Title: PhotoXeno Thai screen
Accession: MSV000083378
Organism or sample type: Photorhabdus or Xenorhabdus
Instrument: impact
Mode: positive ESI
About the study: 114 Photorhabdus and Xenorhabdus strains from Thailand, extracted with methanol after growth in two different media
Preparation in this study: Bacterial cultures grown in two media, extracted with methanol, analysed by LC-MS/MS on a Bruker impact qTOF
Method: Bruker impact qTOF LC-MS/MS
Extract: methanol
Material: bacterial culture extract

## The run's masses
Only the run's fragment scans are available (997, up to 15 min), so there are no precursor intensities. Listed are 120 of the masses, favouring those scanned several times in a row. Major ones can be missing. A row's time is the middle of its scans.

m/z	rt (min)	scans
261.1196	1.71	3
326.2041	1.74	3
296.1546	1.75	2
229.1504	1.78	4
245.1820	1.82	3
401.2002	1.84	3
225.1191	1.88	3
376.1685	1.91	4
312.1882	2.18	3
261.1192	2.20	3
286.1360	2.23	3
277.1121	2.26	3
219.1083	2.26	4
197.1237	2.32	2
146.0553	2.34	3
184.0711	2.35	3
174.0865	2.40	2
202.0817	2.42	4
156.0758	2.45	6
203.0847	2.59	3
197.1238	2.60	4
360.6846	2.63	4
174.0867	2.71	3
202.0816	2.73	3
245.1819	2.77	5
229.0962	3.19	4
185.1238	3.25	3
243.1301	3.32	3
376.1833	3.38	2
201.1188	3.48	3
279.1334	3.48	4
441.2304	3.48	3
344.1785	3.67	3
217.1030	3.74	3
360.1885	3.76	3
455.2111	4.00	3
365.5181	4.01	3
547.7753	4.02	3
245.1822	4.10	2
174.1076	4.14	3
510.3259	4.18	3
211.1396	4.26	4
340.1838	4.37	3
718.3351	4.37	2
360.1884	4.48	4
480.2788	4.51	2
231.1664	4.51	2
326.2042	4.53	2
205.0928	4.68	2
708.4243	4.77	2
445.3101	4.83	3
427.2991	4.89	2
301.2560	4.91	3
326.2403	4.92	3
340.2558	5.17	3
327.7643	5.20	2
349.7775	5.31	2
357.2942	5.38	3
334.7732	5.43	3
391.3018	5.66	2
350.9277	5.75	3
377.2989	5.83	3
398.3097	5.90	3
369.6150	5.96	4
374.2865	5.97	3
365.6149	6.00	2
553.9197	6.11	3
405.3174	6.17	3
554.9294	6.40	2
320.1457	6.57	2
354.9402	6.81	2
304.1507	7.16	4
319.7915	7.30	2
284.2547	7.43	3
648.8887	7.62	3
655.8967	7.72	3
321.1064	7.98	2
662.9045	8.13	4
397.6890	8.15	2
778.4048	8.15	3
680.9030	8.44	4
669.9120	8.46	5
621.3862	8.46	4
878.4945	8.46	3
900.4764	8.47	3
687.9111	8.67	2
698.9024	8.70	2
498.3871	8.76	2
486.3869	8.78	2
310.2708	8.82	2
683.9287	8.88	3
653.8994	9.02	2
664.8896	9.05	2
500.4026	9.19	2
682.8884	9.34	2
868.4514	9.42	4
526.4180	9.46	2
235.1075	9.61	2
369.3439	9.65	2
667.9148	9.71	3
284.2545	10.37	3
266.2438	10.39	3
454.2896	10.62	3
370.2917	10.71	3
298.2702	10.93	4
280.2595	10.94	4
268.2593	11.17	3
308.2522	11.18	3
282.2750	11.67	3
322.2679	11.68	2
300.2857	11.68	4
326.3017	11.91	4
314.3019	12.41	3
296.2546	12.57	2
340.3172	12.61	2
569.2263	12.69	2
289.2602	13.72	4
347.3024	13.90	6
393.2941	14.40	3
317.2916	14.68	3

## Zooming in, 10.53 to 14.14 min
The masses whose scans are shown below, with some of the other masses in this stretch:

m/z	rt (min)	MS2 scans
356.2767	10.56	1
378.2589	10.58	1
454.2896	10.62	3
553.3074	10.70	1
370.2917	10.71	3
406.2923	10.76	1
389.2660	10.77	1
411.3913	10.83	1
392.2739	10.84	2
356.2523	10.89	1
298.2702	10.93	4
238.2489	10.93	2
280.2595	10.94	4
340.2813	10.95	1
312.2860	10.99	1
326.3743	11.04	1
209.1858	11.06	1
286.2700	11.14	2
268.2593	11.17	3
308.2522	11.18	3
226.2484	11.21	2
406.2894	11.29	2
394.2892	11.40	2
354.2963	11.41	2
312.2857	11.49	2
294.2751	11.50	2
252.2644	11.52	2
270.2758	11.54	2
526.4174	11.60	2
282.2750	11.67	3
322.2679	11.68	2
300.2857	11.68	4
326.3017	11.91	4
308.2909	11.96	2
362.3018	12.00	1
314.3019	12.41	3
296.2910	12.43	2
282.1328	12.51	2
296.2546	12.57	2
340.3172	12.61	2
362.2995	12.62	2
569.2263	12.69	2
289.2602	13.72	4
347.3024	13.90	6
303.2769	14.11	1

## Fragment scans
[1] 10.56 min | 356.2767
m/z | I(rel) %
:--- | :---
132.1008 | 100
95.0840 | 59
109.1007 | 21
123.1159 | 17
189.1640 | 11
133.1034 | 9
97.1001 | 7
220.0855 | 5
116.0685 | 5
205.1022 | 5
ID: C20H38NO4+; most likely C20H37NO4 as [M+H]+. No structure assigned. Estimated probability 0.93. Likely class: Carboxylic acids and derivatives.
Peaks:
- 95.0840: C7H11+
- 97.1001: C7H13+
- 109.1007: C8H13+
- 116.0685: C5H10NO2+
- 123.1159: C9H15+
- 132.1008: C6H14NO2+
- 189.1640: C14H21+

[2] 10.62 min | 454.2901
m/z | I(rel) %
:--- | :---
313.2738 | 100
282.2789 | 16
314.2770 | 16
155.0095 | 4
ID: Level 3: LPE 16:0 | C21H44NO7P | [M+H]+.
Peaks:
- 155.0095: C3H8O5P+
- 282.2789: C18H36NO+ (C3H9O6P lost)
- 313.2738: C19H37O3+ (C2H8NO4P lost)

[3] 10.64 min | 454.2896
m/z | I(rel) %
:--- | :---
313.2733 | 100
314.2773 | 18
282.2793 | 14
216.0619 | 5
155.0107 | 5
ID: LPE 16:0, C21H44NO7P, [M+H]+; lysophosphatidylethanolamine by its class-specific fragments.
Peaks:
- 282.2793: C18H36NO+ (C3H9O6P lost)
- 313.2733: C19H37O3+ (C2H8NO4P lost)

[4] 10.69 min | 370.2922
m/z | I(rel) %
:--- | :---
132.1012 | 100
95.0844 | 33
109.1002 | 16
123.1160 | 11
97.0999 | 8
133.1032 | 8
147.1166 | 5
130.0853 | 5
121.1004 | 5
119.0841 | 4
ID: Ion formula probably C21H40NO4+. Estimated probability 0.80. Likely class: Carboxylic acids and derivatives.
Peaks:
- 95.0844: C7H11+
- 97.0999: C7H13+
- 109.1002: C8H13+
- 119.0841: C9H11+
- 121.1004: C9H13+
- 123.1160: C9H15+
- 130.0853: C6H12NO2+
- 132.1012: C6H14NO2+
- 147.1166: C11H15+

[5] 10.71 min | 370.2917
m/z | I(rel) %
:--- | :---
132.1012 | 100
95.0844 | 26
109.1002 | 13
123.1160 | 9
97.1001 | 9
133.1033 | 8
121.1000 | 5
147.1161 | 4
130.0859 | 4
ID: Ion formula probably C21H40NO4+. Estimated probability 0.80. Likely class: Carboxylic acids and derivatives.
Peaks:
- 95.0844: C7H11+
- 97.1001: C7H13+
- 109.1002: C8H13+
- 121.1000: C9H13+
- 123.1160: C9H15+
- 130.0859: C6H12NO2+
- 132.1012: C6H14NO2+
- 147.1161: C11H15+

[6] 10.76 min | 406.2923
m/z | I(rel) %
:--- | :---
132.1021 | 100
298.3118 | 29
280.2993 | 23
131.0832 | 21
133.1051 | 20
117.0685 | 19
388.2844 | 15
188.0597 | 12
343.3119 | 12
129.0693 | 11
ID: Ion formula probably C24H40NO4+. Estimated probability 0.84.
Peaks:
- 117.0685: C9H9+
- 129.0693: C10H9+
- 131.0832: C10H11+
- 132.1021: C6H14NO2+
- 388.2844: C24H38NO3+ (H2O lost)

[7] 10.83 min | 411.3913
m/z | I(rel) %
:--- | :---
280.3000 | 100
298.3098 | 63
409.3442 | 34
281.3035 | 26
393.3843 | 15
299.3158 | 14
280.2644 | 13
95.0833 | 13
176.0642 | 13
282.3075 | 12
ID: Precursor loses H2O to 393.3843.

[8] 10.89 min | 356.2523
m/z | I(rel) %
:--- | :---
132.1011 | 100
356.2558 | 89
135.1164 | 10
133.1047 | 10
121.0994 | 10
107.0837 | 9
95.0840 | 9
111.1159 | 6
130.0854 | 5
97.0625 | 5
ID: C21H35NNaO2+; most likely C21H35NO2 as [M+Na]+. No structure assigned. Estimated probability 0.91. Likely class: Benzene and substituted derivatives. Another ion of the same compound would help confirm this.
Peaks:
- 111.1159: C8H15+
- 130.0854: C6H12NO2+
- 132.1011: C6H14NO2+
- 135.1164: C10H15+
- 356.2558: precursor

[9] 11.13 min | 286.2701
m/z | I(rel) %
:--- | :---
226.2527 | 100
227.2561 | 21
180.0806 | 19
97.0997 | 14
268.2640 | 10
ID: C17H36NO2+; most likely C17H35NO2 as [M+H]+. No structure assigned. Estimated probability 0.99.
Peaks:
- 97.0997: C7H13+ (C10H23NO2 lost)
- 226.2527: C15H32N+ (C2H4O2 lost)
- 268.2640: C17H34NO+ (H2O lost)

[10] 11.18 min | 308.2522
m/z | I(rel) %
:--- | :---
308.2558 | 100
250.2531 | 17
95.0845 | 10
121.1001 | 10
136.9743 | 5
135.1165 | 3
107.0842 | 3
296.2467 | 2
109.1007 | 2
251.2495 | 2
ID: Comes out with scan 9, and the two masses fit one molecule, C17H35NO2, as [M+H]+ there and [M+Na]+ here. That would make the ion C17H35NNaO2+.
Peaks:
- 95.0845: C7H11+
- 109.1007: C8H13+
- 121.1001: C9H13+
- 135.1165: C10H15+
- 250.2531: C17H32N+
- 308.2558: precursor

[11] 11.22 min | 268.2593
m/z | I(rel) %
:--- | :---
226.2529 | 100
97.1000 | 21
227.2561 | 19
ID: Appears at about the same time as scan 9, and the two masses fit one molecule, C17H35NO2, as [M+H]+ there and [M+H-H2O]+ here. That would make the ion C17H34NO+.
Peaks:
- 97.1000: C7H13+ (C10H21NO lost)
- 226.2529: C15H32N+ (C2H2O lost)
Ranked candidates for C17H33NO [M+H]+:
- CCCCC=CCCCCCCCCCNC(C)=O (in silico) 17%
- other 83%

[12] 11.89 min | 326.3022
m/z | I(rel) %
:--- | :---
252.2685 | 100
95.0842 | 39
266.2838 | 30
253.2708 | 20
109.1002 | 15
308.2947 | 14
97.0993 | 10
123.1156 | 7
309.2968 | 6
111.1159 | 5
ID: Composition C20H40NO2+; not identified further. Estimated probability 1.00.
Peaks:
- 95.0842: C7H11+
- 97.0993: C7H13+
- 109.1002: C8H13+
- 111.1159: C8H15+
- 123.1156: C9H15+
- 252.2685: C17H34N+ (C3H6O2 lost)
- 266.2838: C18H36N+ (C2H4O2 lost)
- 308.2947: C20H38NO+ (H2O lost)

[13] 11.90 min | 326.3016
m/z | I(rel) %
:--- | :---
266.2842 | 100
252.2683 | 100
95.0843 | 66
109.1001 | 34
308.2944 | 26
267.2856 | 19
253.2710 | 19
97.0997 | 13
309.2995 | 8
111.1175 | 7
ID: Ion formula probably C20H40NO2+. Estimated probability 0.79.
Peaks:
- 95.0843: C7H11+
- 97.0997: C7H13+
- 109.1001: C8H13+
- 111.1175: C8H15+
- 252.2683: C17H34N+ (C3H6O2 lost)
- 266.2842: C18H36N+ (C2H4O2 lost)
- 308.2944: C20H38NO+ (H2O lost)

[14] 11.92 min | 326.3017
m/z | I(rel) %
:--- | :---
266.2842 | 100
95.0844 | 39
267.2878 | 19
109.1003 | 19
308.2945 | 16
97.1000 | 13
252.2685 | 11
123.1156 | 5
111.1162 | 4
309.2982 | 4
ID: Ion formula probably C20H40NO2+. Estimated probability 0.79.
Peaks:
- 95.0844: C7H11+
- 97.1000: C7H13+
- 109.1003: C8H13+
- 111.1162: C8H15+
- 123.1156: C9H15+
- 252.2685: C17H34N+ (C3H6O2 lost)
- 266.2842: C18H36N+ (C2H4O2 lost)
- 308.2945: C20H38NO+ (H2O lost)

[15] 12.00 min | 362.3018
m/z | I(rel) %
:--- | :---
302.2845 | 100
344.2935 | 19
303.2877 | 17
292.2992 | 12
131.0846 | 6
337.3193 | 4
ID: Composition C23H40NO2+; not identified further. Estimated probability 0.99.
Peaks:
- 131.0846: C10H11+
- 292.2992: C20H38N+ (C3H2O2 lost)
- 302.2845: C21H36N+ (C2H4O2 lost)
- 344.2935: C23H38NO+ (H2O lost)

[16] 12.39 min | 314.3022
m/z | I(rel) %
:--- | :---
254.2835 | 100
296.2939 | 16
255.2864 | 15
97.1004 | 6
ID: C19H40NO2+; most likely C19H39NO2 as [M+H]+. No structure assigned. Estimated probability 0.99. Likely class: Carboxylic acids and derivatives.
Peaks:
- 97.1004: C7H13+
- 254.2835: C17H36N+ (C2H4O2 lost)
- 296.2939: C19H38NO+ (H2O lost)
Ranked candidates for C19H39NO2 [M+H]+:
- CCCCCCCCCCCCCCC(O)C(C)NC(C)=O (in silico) 10%
- other 90%

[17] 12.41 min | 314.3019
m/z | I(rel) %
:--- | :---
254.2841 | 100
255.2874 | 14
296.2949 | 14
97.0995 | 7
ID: C19H40NO2+; most likely C19H39NO2 as [M+H]+. No structure assigned. Estimated probability 0.99. Likely class: Carboxylic acids and derivatives.
Peaks:
- 97.0995: C7H13+
- 254.2841: C17H36N+ (C2H4O2 lost)
- 296.2949: C19H38NO+ (H2O lost)
Ranked candidates for C19H39NO2 [M+H]+:
- CCCCCCCCCCCCCCC(O)C(C)NC(C)=O (in silico) 10%
- other 90%

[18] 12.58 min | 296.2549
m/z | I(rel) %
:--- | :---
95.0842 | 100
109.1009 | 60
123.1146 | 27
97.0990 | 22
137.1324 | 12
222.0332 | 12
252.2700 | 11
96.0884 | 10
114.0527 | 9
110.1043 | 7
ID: Ion formula probably C18H34NO2+. Estimated probability 0.86.
Peaks:
- 95.0842: C7H11+
- 97.0990: C7H13+ (C11H21NO2 lost)
- 109.1009: C8H13+ (C10H21NO2 lost)
- 114.0527: C5H8NO2+ (C13H26 lost)
- 123.1146: C9H15+ (C9H19NO2 lost)
- 137.1324: C10H17+ (C8H17NO2 lost)
- 252.2700: C17H34N+ (CO2 lost)

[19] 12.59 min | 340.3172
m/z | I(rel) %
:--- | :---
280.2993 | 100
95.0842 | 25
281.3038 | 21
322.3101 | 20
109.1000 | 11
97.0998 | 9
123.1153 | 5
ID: C21H42NO2+; most likely C21H41NO2 as [M+H]+. No structure assigned. Estimated probability 0.97.
Peaks:
- 95.0842: C7H11+
- 97.0998: C7H13+
- 109.1000: C8H13+
- 123.1153: C9H15+
- 280.2993: C19H38N+ (C2H4O2 lost)
- 322.3101: C21H40NO+ (H2O lost)

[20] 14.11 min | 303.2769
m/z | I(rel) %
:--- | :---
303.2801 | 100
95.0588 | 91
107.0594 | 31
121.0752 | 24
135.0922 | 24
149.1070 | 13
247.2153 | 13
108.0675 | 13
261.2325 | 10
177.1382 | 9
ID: Precursor loses C3H6 to 261.2325, C4H8 to 247.2153. Formula candidates: C20H35N2+, score 0.40.

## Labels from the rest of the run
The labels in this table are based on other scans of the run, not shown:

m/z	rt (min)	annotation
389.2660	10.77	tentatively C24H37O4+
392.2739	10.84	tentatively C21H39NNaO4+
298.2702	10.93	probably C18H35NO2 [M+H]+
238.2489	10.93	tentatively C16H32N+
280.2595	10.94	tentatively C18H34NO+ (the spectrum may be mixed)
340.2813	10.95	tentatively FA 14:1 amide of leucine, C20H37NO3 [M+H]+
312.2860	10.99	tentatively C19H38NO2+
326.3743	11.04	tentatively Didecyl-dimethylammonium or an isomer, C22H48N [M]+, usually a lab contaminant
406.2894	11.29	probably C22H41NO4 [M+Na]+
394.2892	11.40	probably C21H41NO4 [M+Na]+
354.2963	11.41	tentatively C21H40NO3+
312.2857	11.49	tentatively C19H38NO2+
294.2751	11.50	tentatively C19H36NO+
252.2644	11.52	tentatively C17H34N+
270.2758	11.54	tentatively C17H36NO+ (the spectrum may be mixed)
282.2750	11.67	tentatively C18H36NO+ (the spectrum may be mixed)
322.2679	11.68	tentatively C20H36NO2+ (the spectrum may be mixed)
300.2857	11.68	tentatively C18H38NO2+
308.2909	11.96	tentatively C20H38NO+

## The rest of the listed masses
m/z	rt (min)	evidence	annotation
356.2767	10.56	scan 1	probably C20H37NO4 [M+H]+
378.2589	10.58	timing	probably [M+Na]+ of the molecule that gives 356.2767 (C20H37NO4)
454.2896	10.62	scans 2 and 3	LPE 16:0, C21H44NO7P [M+H]+
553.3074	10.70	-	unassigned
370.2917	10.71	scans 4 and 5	tentatively C21H40NO4+
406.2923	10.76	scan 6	tentatively C24H40NO4+
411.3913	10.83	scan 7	unassigned
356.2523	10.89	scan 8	probably C21H35NO2 [M+Na]+
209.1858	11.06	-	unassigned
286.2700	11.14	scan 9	probably C17H35NO2 [M+H]+
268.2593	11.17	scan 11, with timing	probably [M+H-H2O]+ of the molecule that gives 286.2700 (C17H35NO2)
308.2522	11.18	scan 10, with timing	probably [M+Na]+ of the molecule that gives 286.2700 (C17H35NO2)
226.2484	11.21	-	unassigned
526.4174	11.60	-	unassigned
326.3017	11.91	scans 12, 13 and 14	C20H40NO2+
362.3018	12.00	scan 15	C23H40NO2+
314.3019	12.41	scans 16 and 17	probably C19H39NO2 [M+H]+
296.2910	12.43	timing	probably [M+H-H2O]+ of the molecule that gives 314.3019 (C19H39NO2)
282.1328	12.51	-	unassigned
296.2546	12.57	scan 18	tentatively C18H34NO2+
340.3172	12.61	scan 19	probably C21H41NO2 [M+H]+
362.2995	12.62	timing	probably [M+Na]+ of the molecule that gives 340.3172 (C21H41NO2)
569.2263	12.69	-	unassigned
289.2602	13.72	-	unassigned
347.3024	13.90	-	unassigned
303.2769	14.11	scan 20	unassigned

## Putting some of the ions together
- At 10.56 min, 2 masses probably come from one molecule, C20H37NO4: 356.2767 [M+H]+ and 378.2589 [M+Na]+.
- At 11.14 min, 3 masses probably come from one molecule, C17H35NO2: 286.2700 [M+H]+, 308.2522 [M+Na]+ and 268.2593 [M+H-H2O]+.
- At 12.41 min, 2 masses probably come from one molecule, C19H39NO2: 314.3019 [M+H]+ and 296.2910 [M+H-H2O]+.
- At 12.61 min, 2 masses probably come from one molecule, C21H41NO2: 340.3172 [M+H]+ and 362.2995 [M+Na]+.